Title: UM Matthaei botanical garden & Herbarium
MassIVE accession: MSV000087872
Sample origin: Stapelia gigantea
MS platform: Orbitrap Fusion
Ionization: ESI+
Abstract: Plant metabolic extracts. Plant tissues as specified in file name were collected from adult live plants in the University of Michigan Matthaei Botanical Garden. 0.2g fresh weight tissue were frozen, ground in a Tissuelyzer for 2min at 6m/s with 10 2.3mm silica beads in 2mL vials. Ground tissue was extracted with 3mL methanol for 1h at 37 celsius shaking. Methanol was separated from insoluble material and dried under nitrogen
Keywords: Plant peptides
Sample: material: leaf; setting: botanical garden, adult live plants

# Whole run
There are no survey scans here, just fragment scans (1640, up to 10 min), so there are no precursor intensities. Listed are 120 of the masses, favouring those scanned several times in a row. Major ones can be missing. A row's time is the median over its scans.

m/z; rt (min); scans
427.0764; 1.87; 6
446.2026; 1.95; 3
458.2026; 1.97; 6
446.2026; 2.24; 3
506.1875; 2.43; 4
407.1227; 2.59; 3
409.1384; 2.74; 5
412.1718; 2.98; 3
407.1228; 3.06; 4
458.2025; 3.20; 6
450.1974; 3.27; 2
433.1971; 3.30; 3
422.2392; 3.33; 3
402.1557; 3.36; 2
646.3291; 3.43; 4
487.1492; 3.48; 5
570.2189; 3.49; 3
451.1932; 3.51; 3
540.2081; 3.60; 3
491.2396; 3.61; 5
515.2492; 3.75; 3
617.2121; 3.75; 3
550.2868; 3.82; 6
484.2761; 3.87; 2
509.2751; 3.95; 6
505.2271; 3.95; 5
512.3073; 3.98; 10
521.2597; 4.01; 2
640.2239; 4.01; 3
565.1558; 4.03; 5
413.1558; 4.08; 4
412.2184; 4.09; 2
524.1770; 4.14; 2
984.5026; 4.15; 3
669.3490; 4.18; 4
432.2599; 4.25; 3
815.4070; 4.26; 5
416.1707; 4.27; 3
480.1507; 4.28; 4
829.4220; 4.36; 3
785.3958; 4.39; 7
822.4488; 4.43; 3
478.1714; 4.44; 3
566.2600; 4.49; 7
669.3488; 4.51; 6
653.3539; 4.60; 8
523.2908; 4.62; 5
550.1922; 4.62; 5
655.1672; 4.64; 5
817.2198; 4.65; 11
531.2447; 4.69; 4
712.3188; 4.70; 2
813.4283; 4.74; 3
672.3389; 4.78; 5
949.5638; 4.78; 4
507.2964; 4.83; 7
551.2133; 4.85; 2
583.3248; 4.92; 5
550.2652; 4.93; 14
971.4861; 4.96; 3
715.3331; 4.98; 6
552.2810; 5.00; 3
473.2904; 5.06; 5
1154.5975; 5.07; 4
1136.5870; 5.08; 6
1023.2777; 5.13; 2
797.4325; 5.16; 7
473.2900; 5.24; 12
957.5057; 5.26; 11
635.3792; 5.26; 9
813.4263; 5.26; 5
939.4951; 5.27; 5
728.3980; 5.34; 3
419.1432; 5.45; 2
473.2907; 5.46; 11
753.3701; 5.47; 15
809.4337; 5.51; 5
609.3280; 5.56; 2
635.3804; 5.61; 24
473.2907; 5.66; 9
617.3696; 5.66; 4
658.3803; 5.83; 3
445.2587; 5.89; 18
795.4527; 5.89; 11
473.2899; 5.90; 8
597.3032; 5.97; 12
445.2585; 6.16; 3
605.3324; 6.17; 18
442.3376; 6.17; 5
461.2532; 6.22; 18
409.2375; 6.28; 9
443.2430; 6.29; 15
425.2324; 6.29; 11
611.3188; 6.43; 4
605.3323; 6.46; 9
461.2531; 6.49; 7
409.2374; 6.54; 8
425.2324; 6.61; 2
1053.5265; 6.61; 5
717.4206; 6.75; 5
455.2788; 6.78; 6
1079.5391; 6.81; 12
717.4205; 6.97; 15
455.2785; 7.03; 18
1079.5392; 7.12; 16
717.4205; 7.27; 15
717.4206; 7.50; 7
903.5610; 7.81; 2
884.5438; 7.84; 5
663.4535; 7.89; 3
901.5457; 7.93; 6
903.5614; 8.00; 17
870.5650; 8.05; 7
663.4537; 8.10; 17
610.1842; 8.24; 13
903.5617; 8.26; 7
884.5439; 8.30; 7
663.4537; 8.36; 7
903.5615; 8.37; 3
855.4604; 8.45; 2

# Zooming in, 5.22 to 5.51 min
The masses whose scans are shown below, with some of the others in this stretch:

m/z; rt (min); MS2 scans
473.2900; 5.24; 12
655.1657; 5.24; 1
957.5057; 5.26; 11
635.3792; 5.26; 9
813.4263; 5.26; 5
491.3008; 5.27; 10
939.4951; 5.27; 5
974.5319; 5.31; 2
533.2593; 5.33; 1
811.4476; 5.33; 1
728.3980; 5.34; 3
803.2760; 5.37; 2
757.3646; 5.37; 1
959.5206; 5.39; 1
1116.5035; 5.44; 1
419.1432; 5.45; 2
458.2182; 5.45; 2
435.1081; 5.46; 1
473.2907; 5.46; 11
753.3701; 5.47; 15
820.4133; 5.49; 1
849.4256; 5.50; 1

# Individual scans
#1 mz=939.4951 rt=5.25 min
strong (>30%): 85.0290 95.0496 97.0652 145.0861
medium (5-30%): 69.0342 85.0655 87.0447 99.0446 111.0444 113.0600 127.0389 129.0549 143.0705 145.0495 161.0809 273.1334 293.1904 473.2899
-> C48H75O18+; most likely C48H74O18 as [M+H]+. No structure assigned.
Annotated peaks: m/z 69.0342 C4H5O+; m/z 85.0290 C4H5O2+; m/z 85.0655 C5H9O+; m/z 87.0447 C4H7O2+; m/z 95.0496 C6H7O+; m/z 97.0652 C6H9O+; m/z 99.0446 C5H7O2+; m/z 111.0444 C6H7O2+; m/z 113.0600 C6H9O2+; m/z 127.0389 C6H7O3+; m/z 129.0549 C6H9O3+; m/z 143.0705 C7H11O3+; m/z 145.0495 C6H9O4+; m/z 145.0861 C7H13O3+; m/z 161.0809 C7H13O4+; m/z 273.1334 C13H21O6+; m/z 293.1904 C21H25O+; m/z 473.2899 C28H41O6+

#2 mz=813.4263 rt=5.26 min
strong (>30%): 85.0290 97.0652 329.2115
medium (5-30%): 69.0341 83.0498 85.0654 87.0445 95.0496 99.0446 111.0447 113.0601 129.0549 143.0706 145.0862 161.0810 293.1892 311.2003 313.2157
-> C41H65O16+; most likely C41H64O16 as [M+H]+. No structure assigned.
Annotated peaks: m/z 69.0341 C4H5O+; m/z 83.0498 C5H7O+; m/z 85.0290 C4H5O2+; m/z 85.0654 C5H9O+; m/z 87.0445 C4H7O2+; m/z 95.0496 C6H7O+; m/z 97.0652 C6H9O+; m/z 99.0446 C5H7O2+; m/z 111.0447 C6H7O2+; m/z 113.0601 C6H9O2+; m/z 129.0549 C6H9O3+; m/z 143.0706 C7H11O3+; m/z 145.0862 C7H13O3+; m/z 161.0810 C7H13O4+; m/z 293.1892 C21H25O+; m/z 311.2003 C21H27O2+; m/z 313.2157 C21H29O2+; m/z 329.2115 C21H29O3+

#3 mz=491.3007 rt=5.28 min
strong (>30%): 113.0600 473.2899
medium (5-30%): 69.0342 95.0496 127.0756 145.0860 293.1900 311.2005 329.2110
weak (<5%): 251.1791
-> The ion is C28H43O7+. Class: Steroids and steroid derivatives.
Annotated peaks: m/z 69.0342 C4H5O+; m/z 95.0496 C6H7O+; m/z 113.0600 C6H9O2+; m/z 127.0756 C7H11O2+; m/z 145.0860 C7H13O3+; m/z 311.2005 C21H27O2+; m/z 329.2110 C21H29O3+; m/z 473.2899 C28H41O6+ loss of H2O

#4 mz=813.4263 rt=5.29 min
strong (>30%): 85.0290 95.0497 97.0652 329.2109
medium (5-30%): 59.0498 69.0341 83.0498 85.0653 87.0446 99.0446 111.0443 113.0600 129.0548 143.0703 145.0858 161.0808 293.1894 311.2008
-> C41H65O16+; most likely C41H64O16 as [M+H]+. No structure assigned.
Annotated peaks: m/z 59.0498 C3H7O+; m/z 69.0341 C4H5O+; m/z 83.0498 C5H7O+; m/z 85.0290 C4H5O2+; m/z 85.0653 C5H9O+; m/z 87.0446 C4H7O2+; m/z 95.0497 C6H7O+; m/z 97.0652 C6H9O+; m/z 99.0446 C5H7O2+; m/z 111.0443 C6H7O2+; m/z 113.0600 C6H9O2+; m/z 129.0548 C6H9O3+; m/z 143.0703 C7H11O3+; m/z 145.0858 C7H13O3+; m/z 161.0808 C7H13O4+; m/z 293.1894 C21H25O+; m/z 311.2008 C21H27O2+; m/z 329.2109 C21H29O3+

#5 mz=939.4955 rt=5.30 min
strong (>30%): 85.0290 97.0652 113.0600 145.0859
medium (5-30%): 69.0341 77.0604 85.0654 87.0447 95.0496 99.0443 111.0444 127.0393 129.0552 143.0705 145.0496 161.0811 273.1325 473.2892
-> C48H75O18+; most likely C48H74O18 as [M+H]+. No structure assigned.
Annotated peaks: m/z 69.0341 C4H5O+; m/z 77.0604 C3H9O2+; m/z 85.0290 C4H5O2+; m/z 85.0654 C5H9O+; m/z 87.0447 C4H7O2+; m/z 95.0496 C6H7O+; m/z 97.0652 C6H9O+; m/z 99.0443 C5H7O2+; m/z 111.0444 C6H7O2+; m/z 113.0600 C6H9O2+; m/z 127.0393 C6H7O3+; m/z 129.0552 C6H9O3+; m/z 143.0705 C7H11O3+; m/z 145.0496 C6H9O4+; m/z 145.0859 C7H13O3+; m/z 161.0811 C7H13O4+; m/z 273.1325 C13H21O6+; m/z 473.2892 C28H41O6+

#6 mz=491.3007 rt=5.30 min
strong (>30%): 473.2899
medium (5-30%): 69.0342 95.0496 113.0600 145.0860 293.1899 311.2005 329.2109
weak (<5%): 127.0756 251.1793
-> C28H43O7+; most likely C28H42O7 as [M+H]+. No structure assigned. Class: Steroids and steroid derivatives.
Ranked candidates: COC1CC(OC2CCC3(C)C(=CCC4C3C(=O)C3OC(C)C5CCC4(O)C35C)C2)OC(C)C1O as [M+H]+ (0.10); COC1CC(OC2CCC3(C)C(=CCC4C3CC(O)C3(C)C(O)(C(C)=O)CCC43O)C2)OC(C)C1O as [M+H-H2O]+ (0.08); COC1CC(OC2CCC3(C)C(=CCC4C3CCC3(C)C5C6COC43OC5CO6)C2)OC(C)C1O as [M+H]+ (0.06); other (0.76)
Annotated peaks: m/z 69.0342 C4H5O+; m/z 95.0496 C6H7O+; m/z 113.0600 C6H9O2+; m/z 127.0756 C7H11O2+; m/z 145.0860 C7H13O3+; m/z 311.2005 C21H27O2+; m/z 329.2109 C21H29O3+; m/z 473.2899 C28H41O6+ loss of H2O

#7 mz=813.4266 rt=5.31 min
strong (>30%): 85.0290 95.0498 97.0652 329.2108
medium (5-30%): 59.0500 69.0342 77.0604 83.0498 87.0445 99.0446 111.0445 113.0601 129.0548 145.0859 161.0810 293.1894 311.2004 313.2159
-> C41H65O16+; most likely C41H64O16 as [M+H]+. No structure assigned.
Annotated peaks: m/z 59.0500 C3H7O+; m/z 69.0342 C4H5O+; m/z 77.0604 C3H9O2+; m/z 83.0498 C5H7O+; m/z 85.0290 C4H5O2+; m/z 87.0445 C4H7O2+; m/z 95.0498 C6H7O+; m/z 97.0652 C6H9O+; m/z 99.0446 C5H7O2+; m/z 111.0445 C6H7O2+; m/z 113.0601 C6H9O2+; m/z 129.0548 C6H9O3+; m/z 145.0859 C7H13O3+; m/z 161.0810 C7H13O4+; m/z 293.1894 C21H25O+; m/z 311.2004 C21H27O2+; m/z 313.2159 C21H29O2+; m/z 329.2108 C21H29O3+

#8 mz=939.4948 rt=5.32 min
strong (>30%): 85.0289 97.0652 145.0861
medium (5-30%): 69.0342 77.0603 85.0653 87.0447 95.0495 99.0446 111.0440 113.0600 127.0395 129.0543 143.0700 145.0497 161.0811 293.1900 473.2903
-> C48H75O18+; most likely C48H74O18 as [M+H]+. No structure assigned.
Annotated peaks: m/z 69.0342 C4H5O+; m/z 77.0603 C3H9O2+; m/z 85.0289 C4H5O2+; m/z 85.0653 C5H9O+; m/z 87.0447 C4H7O2+; m/z 95.0495 C6H7O+; m/z 97.0652 C6H9O+; m/z 99.0446 C5H7O2+; m/z 111.0440 C6H7O2+; m/z 113.0600 C6H9O2+; m/z 127.0395 C6H7O3+; m/z 129.0543 C6H9O3+; m/z 143.0700 C7H11O3+; m/z 145.0497 C6H9O4+; m/z 145.0861 C7H13O3+; m/z 161.0811 C7H13O4+; m/z 293.1900 C21H25O+; m/z 473.2903 C28H41O6+

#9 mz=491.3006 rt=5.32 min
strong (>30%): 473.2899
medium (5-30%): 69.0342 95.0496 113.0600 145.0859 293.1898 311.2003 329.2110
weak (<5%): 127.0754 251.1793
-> The ion is C28H43O7+. Class: Steroids and steroid derivatives.
Annotated peaks: m/z 69.0342 C4H5O+; m/z 95.0496 C6H7O+; m/z 113.0600 C6H9O2+; m/z 127.0754 C7H11O2+; m/z 145.0859 C7H13O3+; m/z 311.2003 C21H27O2+; m/z 329.2110 C21H29O3+; m/z 473.2899 C28H41O6+ loss of H2O

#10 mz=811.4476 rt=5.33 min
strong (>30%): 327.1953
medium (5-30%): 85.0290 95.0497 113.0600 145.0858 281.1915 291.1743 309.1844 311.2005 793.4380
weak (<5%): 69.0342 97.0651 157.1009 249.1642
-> C42H67O15+; most likely C42H66O15 as [M+H]+. No structure assigned. Class: Steroids and steroid derivatives.
Annotated peaks: m/z 69.0342 C4H5O+; m/z 85.0290 C4H5O2+; m/z 95.0497 C6H7O+; m/z 113.0600 C6H9O2+; m/z 145.0858 C7H13O3+; m/z 249.1642 C19H21+; m/z 281.1915 C20H25O+; m/z 291.1743 C21H23O+; m/z 309.1844 C21H25O2+; m/z 311.2005 C21H27O2+; m/z 327.1953 C21H27O3+; m/z 793.4380 C42H65O14+ loss of H2O

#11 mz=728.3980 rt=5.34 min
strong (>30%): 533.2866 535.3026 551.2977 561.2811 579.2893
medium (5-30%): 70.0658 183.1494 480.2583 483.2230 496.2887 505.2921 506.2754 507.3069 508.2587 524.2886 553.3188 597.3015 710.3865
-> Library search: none. No confident formula. Losses from the precursor: H2O to 710.3865. By mass alone: 70.0658 C4H8N+. Possible markers: 70.0658 (proline immonium).

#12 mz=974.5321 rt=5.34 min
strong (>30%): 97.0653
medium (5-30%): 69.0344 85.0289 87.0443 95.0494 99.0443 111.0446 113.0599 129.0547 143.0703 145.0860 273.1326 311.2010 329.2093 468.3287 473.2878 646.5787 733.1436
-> C48H80NO19+; most likely C48H76O19 as [M+NH4]+. No structure assigned.
Annotated peaks: m/z 69.0344 C4H5O+; m/z 85.0289 C4H5O2+; m/z 87.0443 C4H7O2+; m/z 95.0494 C6H7O+; m/z 97.0653 C6H9O+; m/z 99.0443 C5H7O2+; m/z 111.0446 C6H7O2+; m/z 113.0599 C6H9O2+; m/z 129.0547 C6H9O3+; m/z 143.0703 C7H11O3+; m/z 145.0860 C7H13O3+; m/z 273.1326 C13H21O6+; m/z 311.2010 C21H27O2+; m/z 468.3287 C33H42NO+; m/z 473.2878 C28H41O6+; m/z 646.5787 C41H76NO4+

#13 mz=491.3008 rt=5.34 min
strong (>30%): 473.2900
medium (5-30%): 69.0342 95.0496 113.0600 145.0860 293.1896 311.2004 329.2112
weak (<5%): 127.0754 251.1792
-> C28H43O7+; most likely C28H42O7 as [M+H]+. No structure assigned. Class: Steroids and steroid derivatives.
Ranked candidates: COC1CC(OC2CCC3(C)C(=CCC4C3C(=O)C3OC(C)C5CCC4(O)C35C)C2)OC(C)C1O as [M+H]+ (0.10); COC1CC(OC2CCC3(C)C(=CCC4C3CC(O)C3(C)C(O)(C(C)=O)CCC43O)C2)OC(C)C1O as [M+H-H2O]+ (0.08); COC1CC(OC2CCC3(C)C(=CCC4C3CCC3(C)C5C6COC43OC5CO6)C2)OC(C)C1O as [M+H]+ (0.06); other (0.76)
Annotated peaks: m/z 69.0342 C4H5O+; m/z 95.0496 C6H7O+; m/z 113.0600 C6H9O2+; m/z 127.0754 C7H11O2+; m/z 145.0860 C7H13O3+; m/z 311.2004 C21H27O2+; m/z 329.2112 C21H29O3+; m/z 473.2900 C28H41O6+ loss of H2O

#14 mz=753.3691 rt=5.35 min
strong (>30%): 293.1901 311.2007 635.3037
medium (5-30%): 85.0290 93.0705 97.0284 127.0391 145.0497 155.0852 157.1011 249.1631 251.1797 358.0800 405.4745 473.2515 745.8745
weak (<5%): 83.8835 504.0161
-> Ion formula probably C38H57O15+.
Annotated peaks: m/z 85.0290 C4H5O2+; m/z 93.0705 C7H9+; m/z 97.0284 C5H5O2+; m/z 127.0391 C6H7O3+; m/z 145.0497 C6H9O4+; m/z 155.0852 C12H11+; m/z 157.1011 C12H13+; m/z 249.1631 C19H21+; m/z 251.1797 C19H23+; m/z 293.1901 C21H25O+; m/z 311.2007 C21H27O2+; m/z 473.2515 C27H37O7+; m/z 635.3037 C33H47O12+

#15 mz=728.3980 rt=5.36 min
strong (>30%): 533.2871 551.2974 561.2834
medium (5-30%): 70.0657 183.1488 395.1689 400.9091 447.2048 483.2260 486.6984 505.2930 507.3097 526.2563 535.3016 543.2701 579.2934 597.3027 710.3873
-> Level 4: C42H51F2N5O4 | [M+H]+.
Annotated peaks: m/z 70.0657 C4H8N+; m/z 183.1488 C10H19N2O+; m/z 526.2563 C34H34F2NO2+; m/z 543.2701 C35H37F2O3+; m/z 710.3873 C42H50F2N5O3+ loss of H2O

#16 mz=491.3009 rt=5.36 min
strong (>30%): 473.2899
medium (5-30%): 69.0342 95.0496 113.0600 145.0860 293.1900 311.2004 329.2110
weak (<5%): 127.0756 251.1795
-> C28H43O7+; most likely C28H42O7 as [M+H]+. No structure assigned. Class: Steroids and steroid derivatives.
Ranked candidates: COC1CC(OC2CCC3(C)C(=CCC4C3C(=O)C3OC(C)C5CCC4(O)C35C)C2)OC(C)C1O as [M+H]+ (0.10); COC1CC(OC2CCC3(C)C(=CCC4C3CC(O)C3(C)C(O)(C(C)=O)CCC43O)C2)OC(C)C1O as [M+H-H2O]+ (0.08); COC1CC(OC2CCC3(C)C(=CCC4C3CCC3(C)C5C6COC43OC5CO6)C2)OC(C)C1O as [M+H]+ (0.06); other (0.76)
Annotated peaks: m/z 69.0342 C4H5O+; m/z 95.0496 C6H7O+; m/z 113.0600 C6H9O2+; m/z 127.0756 C7H11O2+; m/z 145.0860 C7H13O3+; m/z 251.1795 C19H23+; m/z 311.2004 C21H27O2+; m/z 329.2110 C21H29O3+; m/z 473.2899 C28H41O6+ loss of H2O

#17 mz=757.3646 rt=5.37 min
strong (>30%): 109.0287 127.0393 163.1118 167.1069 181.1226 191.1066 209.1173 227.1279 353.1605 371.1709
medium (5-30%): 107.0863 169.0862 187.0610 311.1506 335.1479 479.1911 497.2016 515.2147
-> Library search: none. Formula candidates: C37H57O16+, score 0.80. The first would be C37H56O16 as [M+H]+. Under C37H57O16+: peaks explained: 515.2147 C24H35O12+, 497.2016 C24H33O11+, 479.1911 C24H31O10+, 371.1709 C18H27O8+, 353.1605 C18H25O7+, 335.1479 C18H23O6+, 311.1506 C16H23O6+, 227.1279 C12H19O4+, 209.1173 C12H17O3+, 191.1066 C12H15O2+, 187.0610 C8H11O5+, 181.1226 C11H17O2+, 169.0862 C9H13O3+, 167.1069 C10H15O2+, 163.1118 C11H15O+, 127.0393 C6H7O3+, 109.0287 C6H5O2+, 107.0863 C8H11+.

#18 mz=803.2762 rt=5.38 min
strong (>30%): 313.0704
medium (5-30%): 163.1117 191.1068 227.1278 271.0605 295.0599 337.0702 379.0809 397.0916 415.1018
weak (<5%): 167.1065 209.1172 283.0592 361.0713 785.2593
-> C39H47O18+; most likely C39H46O18 as [M+H]+. No structure assigned.
Annotated peaks: m/z 163.1117 C11H15O+; m/z 167.1065 C10H15O2+; m/z 191.1068 C12H15O2+; m/z 209.1172 C12H17O3+; m/z 227.1278 C12H19O4+; m/z 271.0605 C15H11O5+; m/z 295.0599 C17H11O5+; m/z 313.0704 C17H13O6+; m/z 337.0702 C19H13O6+; m/z 361.0713 C21H13O6+; m/z 379.0809 C21H15O7+; m/z 397.0916 C21H17O8+; m/z 415.1018 C21H19O9+

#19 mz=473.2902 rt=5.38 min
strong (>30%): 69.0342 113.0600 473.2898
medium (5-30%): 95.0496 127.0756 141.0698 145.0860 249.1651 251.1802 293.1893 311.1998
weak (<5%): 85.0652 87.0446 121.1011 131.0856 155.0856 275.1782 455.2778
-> The ion is C28H41O6+. Class: Steroids and steroid derivatives. May be an in-source fragment.
Annotated peaks: m/z 69.0342 C4H5O+; m/z 85.0652 C5H9O+; m/z 87.0446 C4H7O2+; m/z 95.0496 C6H7O+; m/z 113.0600 C6H9O2+; m/z 121.1011 C9H13+; m/z 127.0756 C7H11O2+; m/z 131.0856 C10H11+; m/z 141.0698 C11H9+; m/z 145.0860 C7H13O3+; m/z 155.0856 C12H11+; m/z 249.1651 C19H21+; m/z 251.1802 C19H23+; m/z 293.1893 C21H25O+; m/z 311.1998 C21H27O2+; m/z 455.2778 C28H39O5+ loss of H2O; m/z 473.2898 C28H41O6+ precursor

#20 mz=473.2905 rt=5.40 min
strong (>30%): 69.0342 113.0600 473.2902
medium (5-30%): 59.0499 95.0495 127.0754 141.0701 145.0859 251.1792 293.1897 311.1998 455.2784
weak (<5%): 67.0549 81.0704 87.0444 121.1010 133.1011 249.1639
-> The ion is C28H41O6+. Class: Steroids and steroid derivatives. May be an in-source fragment.
Annotated peaks: m/z 59.0499 C3H7O+; m/z 67.0549 C5H7+; m/z 69.0342 C4H5O+; m/z 81.0704 C6H9+; m/z 87.0444 C4H7O2+; m/z 95.0495 C6H7O+; m/z 113.0600 C6H9O2+; m/z 121.1010 C9H13+; m/z 127.0754 C7H11O2+; m/z 133.1011 C10H13+; m/z 141.0701 C11H9+; m/z 145.0859 C7H13O3+; m/z 249.1639 C19H21+; m/z 251.1792 C19H23+; m/z 293.1897 C21H25O+; m/z 311.1998 C21H27O2+; m/z 455.2784 C28H39O5+ loss of H2O; m/z 473.2902 C28H41O6+ precursor

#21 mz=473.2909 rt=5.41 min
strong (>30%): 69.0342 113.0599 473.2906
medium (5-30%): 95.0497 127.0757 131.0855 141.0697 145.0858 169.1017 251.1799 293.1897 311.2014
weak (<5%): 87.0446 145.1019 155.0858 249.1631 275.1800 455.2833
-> The ion is C28H41O6+. Class: Steroids and steroid derivatives. May be an in-source fragment.
Annotated peaks: m/z 69.0342 C4H5O+; m/z 87.0446 C4H7O2+; m/z 95.0497 C6H7O+; m/z 113.0599 C6H9O2+; m/z 127.0757 C7H11O2+; m/z 131.0855 C10H11+; m/z 141.0697 C11H9+; m/z 145.0858 C7H13O3+; m/z 145.1019 C11H13+; m/z 155.0858 C12H11+; m/z 169.1017 C13H13+; m/z 249.1631 C19H21+; m/z 251.1799 C19H23+; m/z 293.1897 C21H25O+; m/z 311.2014 C21H27O2+; m/z 473.2906 C28H41O6+ precursor

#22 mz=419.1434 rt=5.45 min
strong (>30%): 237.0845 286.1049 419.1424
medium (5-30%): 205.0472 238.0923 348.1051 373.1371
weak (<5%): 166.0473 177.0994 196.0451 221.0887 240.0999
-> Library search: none. Formula candidates: C18H24N2NaO8+, score 0.15. Losses from the precursor: CH2O2 to 373.1371.

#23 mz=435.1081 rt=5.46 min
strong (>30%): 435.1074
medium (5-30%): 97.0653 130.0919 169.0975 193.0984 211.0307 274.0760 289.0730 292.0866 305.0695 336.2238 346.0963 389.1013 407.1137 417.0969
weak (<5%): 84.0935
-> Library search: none. Formula candidates: C17H19N6O6S+, score 0.27. Losses from the precursor: H2O to 417.0969, CO to 407.1137. By mass alone: 169.0975 C8H13N2O2+, 97.0653 C6H9O+.

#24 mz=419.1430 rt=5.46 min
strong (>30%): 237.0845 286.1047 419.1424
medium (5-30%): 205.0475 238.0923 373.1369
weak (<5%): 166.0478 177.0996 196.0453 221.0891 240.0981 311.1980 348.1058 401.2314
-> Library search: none. Formula candidates: C18H24N2NaO8+, score 0.38. Losses from the precursor: CH2O2 to 373.1369.

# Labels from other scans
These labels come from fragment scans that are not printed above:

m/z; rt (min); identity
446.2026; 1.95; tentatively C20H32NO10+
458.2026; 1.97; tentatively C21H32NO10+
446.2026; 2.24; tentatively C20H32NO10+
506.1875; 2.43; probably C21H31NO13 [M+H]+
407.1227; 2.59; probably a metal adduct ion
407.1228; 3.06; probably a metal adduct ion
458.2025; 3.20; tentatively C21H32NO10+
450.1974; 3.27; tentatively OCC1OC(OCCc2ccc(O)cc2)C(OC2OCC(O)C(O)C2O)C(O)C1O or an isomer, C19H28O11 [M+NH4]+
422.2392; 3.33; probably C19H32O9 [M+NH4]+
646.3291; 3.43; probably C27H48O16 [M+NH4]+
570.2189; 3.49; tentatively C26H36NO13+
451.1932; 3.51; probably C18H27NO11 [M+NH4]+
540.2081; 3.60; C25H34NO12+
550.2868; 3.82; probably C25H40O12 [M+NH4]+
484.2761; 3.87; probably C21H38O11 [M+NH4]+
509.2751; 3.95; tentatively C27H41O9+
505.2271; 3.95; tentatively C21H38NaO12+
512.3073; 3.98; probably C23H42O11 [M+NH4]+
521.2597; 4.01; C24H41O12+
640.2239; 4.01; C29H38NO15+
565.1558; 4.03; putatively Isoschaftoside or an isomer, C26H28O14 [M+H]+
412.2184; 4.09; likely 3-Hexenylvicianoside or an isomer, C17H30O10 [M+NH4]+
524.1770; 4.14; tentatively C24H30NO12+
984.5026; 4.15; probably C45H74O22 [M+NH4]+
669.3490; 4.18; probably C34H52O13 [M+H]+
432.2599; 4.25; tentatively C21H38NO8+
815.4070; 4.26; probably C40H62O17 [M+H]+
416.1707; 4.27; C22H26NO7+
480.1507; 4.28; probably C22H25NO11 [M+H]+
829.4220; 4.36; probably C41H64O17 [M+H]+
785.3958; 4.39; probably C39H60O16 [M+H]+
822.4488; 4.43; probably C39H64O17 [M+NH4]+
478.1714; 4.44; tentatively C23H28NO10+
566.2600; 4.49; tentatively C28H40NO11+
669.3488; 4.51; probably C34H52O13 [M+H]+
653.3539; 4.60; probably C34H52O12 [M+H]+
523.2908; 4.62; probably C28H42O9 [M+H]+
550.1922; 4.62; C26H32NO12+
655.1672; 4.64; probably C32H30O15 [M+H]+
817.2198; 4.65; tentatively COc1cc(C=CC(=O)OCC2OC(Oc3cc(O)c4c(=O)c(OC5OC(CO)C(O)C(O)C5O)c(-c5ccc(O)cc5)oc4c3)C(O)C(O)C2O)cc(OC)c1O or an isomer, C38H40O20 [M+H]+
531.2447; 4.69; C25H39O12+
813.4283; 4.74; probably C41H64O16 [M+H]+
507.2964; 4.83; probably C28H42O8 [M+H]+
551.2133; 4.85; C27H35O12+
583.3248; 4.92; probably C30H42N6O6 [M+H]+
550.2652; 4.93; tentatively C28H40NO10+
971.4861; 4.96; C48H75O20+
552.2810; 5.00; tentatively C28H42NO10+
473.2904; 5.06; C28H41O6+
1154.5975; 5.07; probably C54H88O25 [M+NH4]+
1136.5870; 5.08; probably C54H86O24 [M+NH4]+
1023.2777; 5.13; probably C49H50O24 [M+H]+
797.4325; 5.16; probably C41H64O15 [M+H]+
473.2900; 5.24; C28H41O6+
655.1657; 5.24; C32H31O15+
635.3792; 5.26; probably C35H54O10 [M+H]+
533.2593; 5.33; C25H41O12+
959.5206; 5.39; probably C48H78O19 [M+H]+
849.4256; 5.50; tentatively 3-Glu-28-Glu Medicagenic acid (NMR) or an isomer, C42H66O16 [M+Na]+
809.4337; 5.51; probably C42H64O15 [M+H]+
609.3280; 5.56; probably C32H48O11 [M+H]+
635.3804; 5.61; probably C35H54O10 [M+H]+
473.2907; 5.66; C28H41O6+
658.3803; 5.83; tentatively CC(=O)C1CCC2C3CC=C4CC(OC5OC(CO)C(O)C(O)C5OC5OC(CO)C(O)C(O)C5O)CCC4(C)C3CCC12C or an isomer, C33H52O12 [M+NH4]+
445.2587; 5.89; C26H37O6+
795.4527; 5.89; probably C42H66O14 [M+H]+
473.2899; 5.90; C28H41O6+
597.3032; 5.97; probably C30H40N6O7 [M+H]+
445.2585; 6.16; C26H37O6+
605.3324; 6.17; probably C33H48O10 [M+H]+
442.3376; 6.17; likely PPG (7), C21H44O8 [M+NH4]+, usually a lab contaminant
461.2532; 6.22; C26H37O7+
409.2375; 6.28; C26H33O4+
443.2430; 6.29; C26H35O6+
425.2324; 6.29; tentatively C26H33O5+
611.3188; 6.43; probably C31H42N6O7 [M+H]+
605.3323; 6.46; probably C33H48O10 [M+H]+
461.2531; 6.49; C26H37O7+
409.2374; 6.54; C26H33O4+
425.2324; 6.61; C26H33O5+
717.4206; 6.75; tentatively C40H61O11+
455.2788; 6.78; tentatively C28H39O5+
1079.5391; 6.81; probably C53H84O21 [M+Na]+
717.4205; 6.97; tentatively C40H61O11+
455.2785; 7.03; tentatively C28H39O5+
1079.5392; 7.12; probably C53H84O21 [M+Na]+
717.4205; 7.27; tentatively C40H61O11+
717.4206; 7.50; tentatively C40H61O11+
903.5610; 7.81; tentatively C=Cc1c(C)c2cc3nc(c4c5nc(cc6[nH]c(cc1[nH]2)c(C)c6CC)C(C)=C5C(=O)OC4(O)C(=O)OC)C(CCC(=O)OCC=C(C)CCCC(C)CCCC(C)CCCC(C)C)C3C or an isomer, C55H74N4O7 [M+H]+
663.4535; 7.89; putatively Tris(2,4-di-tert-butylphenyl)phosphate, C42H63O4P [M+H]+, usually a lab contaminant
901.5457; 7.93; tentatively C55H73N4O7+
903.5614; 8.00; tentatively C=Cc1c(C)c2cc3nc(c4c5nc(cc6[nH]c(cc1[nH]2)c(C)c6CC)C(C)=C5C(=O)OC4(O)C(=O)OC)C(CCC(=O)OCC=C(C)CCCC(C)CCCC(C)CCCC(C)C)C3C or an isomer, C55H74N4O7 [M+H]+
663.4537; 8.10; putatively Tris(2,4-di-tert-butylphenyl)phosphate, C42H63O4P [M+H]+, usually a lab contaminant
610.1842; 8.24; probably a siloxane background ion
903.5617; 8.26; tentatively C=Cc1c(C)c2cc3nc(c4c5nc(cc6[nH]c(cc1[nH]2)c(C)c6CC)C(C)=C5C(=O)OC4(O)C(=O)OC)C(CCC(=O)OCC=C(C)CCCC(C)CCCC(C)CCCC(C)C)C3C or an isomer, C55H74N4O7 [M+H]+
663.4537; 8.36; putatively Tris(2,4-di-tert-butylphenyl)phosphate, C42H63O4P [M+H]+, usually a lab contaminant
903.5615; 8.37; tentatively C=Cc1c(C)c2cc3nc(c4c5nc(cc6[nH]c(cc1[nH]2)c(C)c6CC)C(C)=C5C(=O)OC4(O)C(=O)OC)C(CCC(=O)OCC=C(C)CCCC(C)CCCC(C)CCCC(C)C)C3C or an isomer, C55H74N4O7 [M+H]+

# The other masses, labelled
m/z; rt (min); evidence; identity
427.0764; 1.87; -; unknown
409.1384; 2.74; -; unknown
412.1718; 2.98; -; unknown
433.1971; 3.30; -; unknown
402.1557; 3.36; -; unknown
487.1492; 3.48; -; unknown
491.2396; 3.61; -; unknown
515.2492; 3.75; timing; probably [M+H-H2O]+ of the molecule that gives 550.2868 (C25H40O12)
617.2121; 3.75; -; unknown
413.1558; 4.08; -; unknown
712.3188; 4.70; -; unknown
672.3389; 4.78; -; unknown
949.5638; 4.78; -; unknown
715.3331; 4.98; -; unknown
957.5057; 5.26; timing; probably [M+H]+ of the molecule that gives 974.5319 (C48H76O19)
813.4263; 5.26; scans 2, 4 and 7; probably C41H64O16 [M+H]+
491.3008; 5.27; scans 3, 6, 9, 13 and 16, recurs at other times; probably C28H42O7 [M+H]+ (perhaps background, or a peak's tail)
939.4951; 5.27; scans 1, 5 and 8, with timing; probably [M+H-H2O]+ of the molecule that gives 974.5319 (C48H76O19)
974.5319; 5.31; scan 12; probably C48H76O19 [M+NH4]+
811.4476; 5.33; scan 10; probably C42H66O15 [M+H]+
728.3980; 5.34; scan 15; probably C42H51F2N5O4 [M+H]+
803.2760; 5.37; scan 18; probably C39H46O18 [M+H]+
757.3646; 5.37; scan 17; unknown
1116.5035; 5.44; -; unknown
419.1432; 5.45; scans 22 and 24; unknown
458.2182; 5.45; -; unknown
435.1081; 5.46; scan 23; unknown
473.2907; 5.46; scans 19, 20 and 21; C28H41O6+
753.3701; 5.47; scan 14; tentatively C38H57O15+
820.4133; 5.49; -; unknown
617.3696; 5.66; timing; probably [M+H-H2O]+ of the molecule that gives 635.3804 (C35H54O10)
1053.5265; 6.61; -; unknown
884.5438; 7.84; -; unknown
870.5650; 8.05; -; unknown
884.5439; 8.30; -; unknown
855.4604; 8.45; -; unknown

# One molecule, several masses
- At 3.82 min, 2 masses probably come from one molecule, C25H40O12: 550.2868 [M+NH4]+ and 515.2492 [M+H-H2O]+.
- At 5.31 min, 3 masses probably come from one molecule, C48H76O19: 974.5319 [M+NH4]+, 957.5057 [M+H]+ and 939.4951 [M+H-H2O]+.
- At 5.61 min, 2 masses probably come from one molecule, C35H54O10: 635.3804 [M+H]+ and 617.3696 [M+H-H2O]+.